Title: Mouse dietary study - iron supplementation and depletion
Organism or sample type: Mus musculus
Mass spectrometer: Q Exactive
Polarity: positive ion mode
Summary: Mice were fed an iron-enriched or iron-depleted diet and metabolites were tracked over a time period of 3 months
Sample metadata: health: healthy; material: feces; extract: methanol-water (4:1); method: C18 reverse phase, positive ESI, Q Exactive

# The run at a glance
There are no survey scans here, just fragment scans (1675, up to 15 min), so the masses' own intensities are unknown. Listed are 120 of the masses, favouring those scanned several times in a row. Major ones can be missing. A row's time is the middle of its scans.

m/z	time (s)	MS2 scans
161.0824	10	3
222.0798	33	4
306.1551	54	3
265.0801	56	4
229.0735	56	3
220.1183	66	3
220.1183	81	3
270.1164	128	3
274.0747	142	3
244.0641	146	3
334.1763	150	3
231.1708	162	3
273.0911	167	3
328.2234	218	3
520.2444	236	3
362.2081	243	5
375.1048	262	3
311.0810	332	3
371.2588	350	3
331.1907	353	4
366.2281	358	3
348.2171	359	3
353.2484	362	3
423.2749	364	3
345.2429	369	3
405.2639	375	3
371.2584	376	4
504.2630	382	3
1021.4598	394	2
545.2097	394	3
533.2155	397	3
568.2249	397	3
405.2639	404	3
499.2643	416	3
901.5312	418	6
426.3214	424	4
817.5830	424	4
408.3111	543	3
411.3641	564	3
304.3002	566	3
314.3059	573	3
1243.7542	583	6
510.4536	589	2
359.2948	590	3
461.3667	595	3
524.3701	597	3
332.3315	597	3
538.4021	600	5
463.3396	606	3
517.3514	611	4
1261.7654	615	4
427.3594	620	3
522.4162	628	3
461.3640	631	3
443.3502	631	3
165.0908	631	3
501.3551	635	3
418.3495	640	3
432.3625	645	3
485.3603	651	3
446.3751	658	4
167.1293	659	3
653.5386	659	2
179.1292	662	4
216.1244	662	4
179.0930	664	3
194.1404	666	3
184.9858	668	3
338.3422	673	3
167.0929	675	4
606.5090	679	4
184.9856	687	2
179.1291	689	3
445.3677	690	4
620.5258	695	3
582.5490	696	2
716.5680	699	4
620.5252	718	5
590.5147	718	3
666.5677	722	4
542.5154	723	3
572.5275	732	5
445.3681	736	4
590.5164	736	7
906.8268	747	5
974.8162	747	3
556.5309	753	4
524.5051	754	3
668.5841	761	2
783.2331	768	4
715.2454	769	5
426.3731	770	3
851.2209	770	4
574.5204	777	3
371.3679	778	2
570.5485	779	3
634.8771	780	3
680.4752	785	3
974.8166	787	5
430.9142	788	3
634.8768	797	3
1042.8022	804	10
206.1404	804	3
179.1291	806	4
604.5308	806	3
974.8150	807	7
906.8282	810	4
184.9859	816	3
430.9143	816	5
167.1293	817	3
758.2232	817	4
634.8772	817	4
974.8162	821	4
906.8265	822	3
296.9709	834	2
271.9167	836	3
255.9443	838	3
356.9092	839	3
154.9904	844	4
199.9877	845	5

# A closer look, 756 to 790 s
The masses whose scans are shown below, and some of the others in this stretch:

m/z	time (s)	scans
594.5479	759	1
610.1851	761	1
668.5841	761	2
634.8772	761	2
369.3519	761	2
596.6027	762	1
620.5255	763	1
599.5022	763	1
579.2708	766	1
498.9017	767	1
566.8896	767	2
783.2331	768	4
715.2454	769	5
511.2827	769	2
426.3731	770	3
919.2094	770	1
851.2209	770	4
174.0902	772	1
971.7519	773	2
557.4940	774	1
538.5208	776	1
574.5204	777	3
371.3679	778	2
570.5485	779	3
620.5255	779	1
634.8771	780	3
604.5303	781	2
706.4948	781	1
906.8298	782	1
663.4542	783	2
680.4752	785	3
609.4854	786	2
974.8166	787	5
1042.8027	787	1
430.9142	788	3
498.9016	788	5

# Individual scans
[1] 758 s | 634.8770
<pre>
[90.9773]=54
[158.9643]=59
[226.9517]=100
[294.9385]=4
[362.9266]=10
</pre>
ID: Reads as salt cluster ion. Estimated probability 0.80.

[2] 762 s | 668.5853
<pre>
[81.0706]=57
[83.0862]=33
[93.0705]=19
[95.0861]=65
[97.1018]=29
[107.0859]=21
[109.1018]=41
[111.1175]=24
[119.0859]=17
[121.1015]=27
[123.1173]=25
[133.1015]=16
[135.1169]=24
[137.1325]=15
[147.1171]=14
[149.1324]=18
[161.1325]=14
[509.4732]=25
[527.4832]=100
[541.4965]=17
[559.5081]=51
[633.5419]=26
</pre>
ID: C40H78NO6+; most likely C40H74O6 as [M+NH4]+. No structure assigned. Estimated probability 0.96.
Assigned peaks: 81.0706 C6H9+; 83.0862 C6H11+; 93.0705 C7H9+; 95.0861 C7H11+; 97.1018 C7H13+; 107.0859 C8H11+; 109.1018 C8H13+; 111.1175 C8H15+; 119.0859 C9H11+; 121.1015 C9H13+; 123.1173 C9H15+; 133.1015 C10H13+; 135.1169 C10H15+; 137.1325 C10H17+; 147.1171 C11H15+; 149.1324 C11H17+; 161.1325 C12H17+; 559.5081 C37H67O3+

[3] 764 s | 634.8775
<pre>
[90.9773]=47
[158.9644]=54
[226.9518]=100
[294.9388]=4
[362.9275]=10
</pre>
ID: Reads as salt cluster ion. Estimated probability 0.80.

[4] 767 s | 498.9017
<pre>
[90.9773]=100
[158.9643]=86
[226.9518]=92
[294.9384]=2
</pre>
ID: Reads as salt cluster ion. Estimated probability 0.96.

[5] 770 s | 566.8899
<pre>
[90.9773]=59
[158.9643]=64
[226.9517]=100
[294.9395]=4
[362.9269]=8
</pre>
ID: Reads as salt cluster ion. Estimated probability 0.80.

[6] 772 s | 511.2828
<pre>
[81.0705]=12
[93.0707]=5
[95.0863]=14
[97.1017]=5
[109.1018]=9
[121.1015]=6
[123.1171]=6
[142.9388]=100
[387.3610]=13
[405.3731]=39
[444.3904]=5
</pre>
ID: Fragments with one fitting formula: 123.1171 C9H15+, 121.1015 C9H13+, 109.1018 C8H13+, 97.1017 C7H13+, 95.0863 C7H11+, 81.0705 C6H9+.

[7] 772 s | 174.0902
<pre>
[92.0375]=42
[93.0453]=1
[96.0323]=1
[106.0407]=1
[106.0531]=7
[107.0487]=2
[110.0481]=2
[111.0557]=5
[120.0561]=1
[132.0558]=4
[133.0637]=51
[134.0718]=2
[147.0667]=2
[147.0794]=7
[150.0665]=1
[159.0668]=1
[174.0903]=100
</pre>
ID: Precursor loses HCN to 147.0794. Fragments with one fitting formula: 132.0558 C7H6N3+.

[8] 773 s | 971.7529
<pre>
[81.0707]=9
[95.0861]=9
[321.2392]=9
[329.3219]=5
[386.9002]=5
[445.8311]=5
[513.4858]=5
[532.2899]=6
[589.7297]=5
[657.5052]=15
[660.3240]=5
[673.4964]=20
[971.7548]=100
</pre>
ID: Tentative composition C57H104NaO10+. Another ion of the same compound would help confirm this.

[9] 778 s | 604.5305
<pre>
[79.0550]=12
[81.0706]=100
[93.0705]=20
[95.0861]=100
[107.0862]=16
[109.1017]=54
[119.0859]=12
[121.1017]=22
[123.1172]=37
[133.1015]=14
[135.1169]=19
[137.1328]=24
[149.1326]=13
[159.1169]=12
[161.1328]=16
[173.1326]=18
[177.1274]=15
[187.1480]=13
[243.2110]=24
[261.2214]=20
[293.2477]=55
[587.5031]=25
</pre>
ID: C38H70NO4+; most likely C38H66O4 as [M+NH4]+. No structure assigned. Estimated probability 0.98. Class: Fatty Acyls.
Structure candidates for C38H66O4 [M+NH4]+, most likely first: CCC=CCC=CCC=CCCCCCCCC(=O)OC(C=CCCCCCCCC)CCCCCCCCC(=O)O 5%; CCCCCCC=CCC=CCCCCCCCC(=O)OC(C=CCC=CCCCCCC)CCCCCCC(=O)O 4%; CCCCCC=CCC=CCCCCCCCC(=O)OCCOC(=O)CCCCCCCC=CCC=CCCCCC 4%; CCCCCC(C=CC=CCCCCCCCC(=O)OC)C(C=CC=CCCCCCCCC(=O)OC)CCCCC (in silico) 4%; none of these 83%
Assigned peaks: 79.0550 C6H7+; 81.0706 C6H9+; 93.0705 C7H9+; 95.0861 C7H11+; 107.0862 C8H11+; 109.1017 C8H13+; 119.0859 C9H11+; 121.1017 C9H13+; 123.1172 C9H15+; 133.1015 C10H13+; 135.1169 C10H15+; 137.1328 C10H17+; 149.1326 C11H17+; 159.1169 C12H15+; 161.1328 C12H17+; 173.1326 C13H17+; 177.1274 C12H17O+; 187.1480 C14H19+; 243.2110 C18H27+; 261.2214 C18H29O+; 293.2477 C19H33O2+; 587.5031 C38H67O4+ (NH3 lost)

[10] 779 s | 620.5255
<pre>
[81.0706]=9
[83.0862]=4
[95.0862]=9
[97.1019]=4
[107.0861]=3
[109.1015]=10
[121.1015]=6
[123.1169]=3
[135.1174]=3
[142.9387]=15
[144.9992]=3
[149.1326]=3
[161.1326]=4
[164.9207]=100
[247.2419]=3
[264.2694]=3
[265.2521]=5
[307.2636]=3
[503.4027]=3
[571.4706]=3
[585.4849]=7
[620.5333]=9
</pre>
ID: Tentative composition C36H71NNaO5+. Another ion of the same compound would help confirm this. Some main peaks are unassigned, so the spectrum may be mixed.

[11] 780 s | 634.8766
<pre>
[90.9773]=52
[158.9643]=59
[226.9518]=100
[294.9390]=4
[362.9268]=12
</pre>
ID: Reads as salt cluster ion. Estimated probability 0.80.

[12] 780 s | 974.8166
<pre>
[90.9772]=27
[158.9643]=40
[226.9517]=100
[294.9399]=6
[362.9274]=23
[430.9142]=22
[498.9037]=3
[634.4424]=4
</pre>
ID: Reads as salt cluster ion. Estimated probability 0.88.

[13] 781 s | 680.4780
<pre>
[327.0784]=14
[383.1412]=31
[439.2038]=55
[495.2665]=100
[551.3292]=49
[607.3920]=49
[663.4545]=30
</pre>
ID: [M+NH4]+ of C42H63O4P, probably Tris(2,4-di-tert-butylphenyl)phosphate, CC(C)(C)c1ccc(OP(=O)(Oc2ccc(C(C)(C)C)cc2C(C)(C)C)Oc2ccc(C(C)(C)C)cc2C(C)(C)C)c(C(C)(C)C)c1. Estimated probability 0.84. Class: Organic phosphoric acids and derivatives.
Structure candidates for C42H63O4P [M+NH4]+, most likely first: Tris(2,4-di-tert-butylphenyl)phosphate, CC(C)(C)c1ccc(OP(=O)(Oc2ccc(C(C)(C)C)cc2C(C)(C)C)Oc2ccc(C(C)(C)C)cc2C(C)(C)C)c(C(C)(C)C)c1 84%; none of these 16%
Assigned peaks: 327.0784 C18H16O4P+; 383.1412 C22H24O4P+; 439.2038 C26H32O4P+; 495.2665 C30H40O4P+; 551.3292 C34H48O4P+; 607.3920 C38H56O4P+ (C4H11N lost); 663.4545 C42H64O4P+ (NH3 lost)

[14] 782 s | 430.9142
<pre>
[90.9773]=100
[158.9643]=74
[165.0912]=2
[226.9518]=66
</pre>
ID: Reads as salt cluster ion. Estimated probability 0.84.

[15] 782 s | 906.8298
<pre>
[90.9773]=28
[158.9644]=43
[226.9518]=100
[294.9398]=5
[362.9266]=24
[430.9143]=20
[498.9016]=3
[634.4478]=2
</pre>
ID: Reads as salt cluster ion. This scan alone may not settle the call. Estimated probability 0.88.

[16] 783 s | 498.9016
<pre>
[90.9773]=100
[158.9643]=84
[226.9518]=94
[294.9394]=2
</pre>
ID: Reads as salt cluster ion. Estimated probability 0.96.

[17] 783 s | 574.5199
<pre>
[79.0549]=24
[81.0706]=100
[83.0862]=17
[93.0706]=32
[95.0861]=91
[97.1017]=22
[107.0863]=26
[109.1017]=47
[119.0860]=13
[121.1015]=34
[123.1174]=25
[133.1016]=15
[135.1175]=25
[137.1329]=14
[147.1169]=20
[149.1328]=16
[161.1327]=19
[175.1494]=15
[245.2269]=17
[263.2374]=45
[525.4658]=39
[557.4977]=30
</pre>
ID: Candidate ion formulas, none certain: C37H68NO3+ 0.88. Assuming C37H68NO3+: fragment formulas: 525.4658 C36H61O2+, 263.2374 C18H31O+, 245.2269 C18H29+, 175.1494 C13H19+, 161.1327 C12H17+, 149.1328 C11H17+, 147.1169 C11H15+, 137.1329 C10H17+, 135.1175 C10H15+, 133.1016 C10H13+, 123.1174 C9H15+, 121.1015 C9H13+, 119.0860 C9H11+, 109.1017 C8H13+, 107.0863 C8H11+, 97.1017 C7H13+, 95.0861 C7H11+, 93.0706 C7H9+, 83.0862 C6H11+, 81.0706 C6H9+, 79.0549 C6H7+.

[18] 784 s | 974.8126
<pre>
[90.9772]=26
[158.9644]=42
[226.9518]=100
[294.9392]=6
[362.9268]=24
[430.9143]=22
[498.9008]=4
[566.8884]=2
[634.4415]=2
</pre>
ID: Reads as salt cluster ion. Estimated probability 0.88.

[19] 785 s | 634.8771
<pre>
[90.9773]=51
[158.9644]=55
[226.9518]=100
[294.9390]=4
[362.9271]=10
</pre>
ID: Reads as salt cluster ion. Estimated probability 0.80.

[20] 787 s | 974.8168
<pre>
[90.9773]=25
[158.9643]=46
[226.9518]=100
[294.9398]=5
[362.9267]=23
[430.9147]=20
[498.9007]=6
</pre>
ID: Reads as salt cluster ion. Estimated probability 0.88.

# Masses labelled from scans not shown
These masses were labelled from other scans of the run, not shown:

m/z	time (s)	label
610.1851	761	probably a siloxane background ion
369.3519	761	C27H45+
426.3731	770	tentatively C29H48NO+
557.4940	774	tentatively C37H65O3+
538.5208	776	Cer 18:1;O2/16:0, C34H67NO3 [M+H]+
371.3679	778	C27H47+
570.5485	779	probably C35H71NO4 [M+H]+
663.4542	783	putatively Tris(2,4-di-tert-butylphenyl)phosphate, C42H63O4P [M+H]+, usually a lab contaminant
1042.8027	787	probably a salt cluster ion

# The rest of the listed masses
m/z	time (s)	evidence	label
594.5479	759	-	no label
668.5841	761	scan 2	probably C40H74O6 [M+NH4]+
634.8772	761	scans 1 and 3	probably a salt cluster ion
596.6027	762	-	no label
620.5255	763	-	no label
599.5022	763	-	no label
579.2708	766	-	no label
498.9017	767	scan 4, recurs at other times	probably a salt cluster ion (perhaps background, or a peak's tail)
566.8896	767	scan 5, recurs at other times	probably a salt cluster ion (perhaps background, or a peak's tail)
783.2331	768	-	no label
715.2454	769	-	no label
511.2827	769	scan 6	no label
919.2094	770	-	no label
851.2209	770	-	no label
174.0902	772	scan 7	no label
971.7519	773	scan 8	tentatively C57H104NaO10+
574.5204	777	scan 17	no label
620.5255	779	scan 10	tentatively C36H71NNaO5+ (the spectrum may be mixed)
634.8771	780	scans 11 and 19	probably a salt cluster ion
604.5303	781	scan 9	probably C38H66O4 [M+NH4]+
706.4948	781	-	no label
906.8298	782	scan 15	probably a salt cluster ion
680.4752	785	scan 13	likely Tris(2,4-di-tert-butylphenyl)phosphate, C42H63O4P [M+NH4]+, usually a lab contaminant
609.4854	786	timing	probably [M+Na]+ of the molecule that gives 604.5303 (C38H66O4)
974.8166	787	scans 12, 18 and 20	probably a salt cluster ion
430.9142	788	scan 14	probably a salt cluster ion
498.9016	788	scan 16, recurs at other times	probably a salt cluster ion (perhaps background, or a peak's tail)

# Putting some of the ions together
- At 781 s, 2 masses probably come from one molecule, C38H66O4: 604.5303 [M+NH4]+ and 609.4854 [M+Na]+.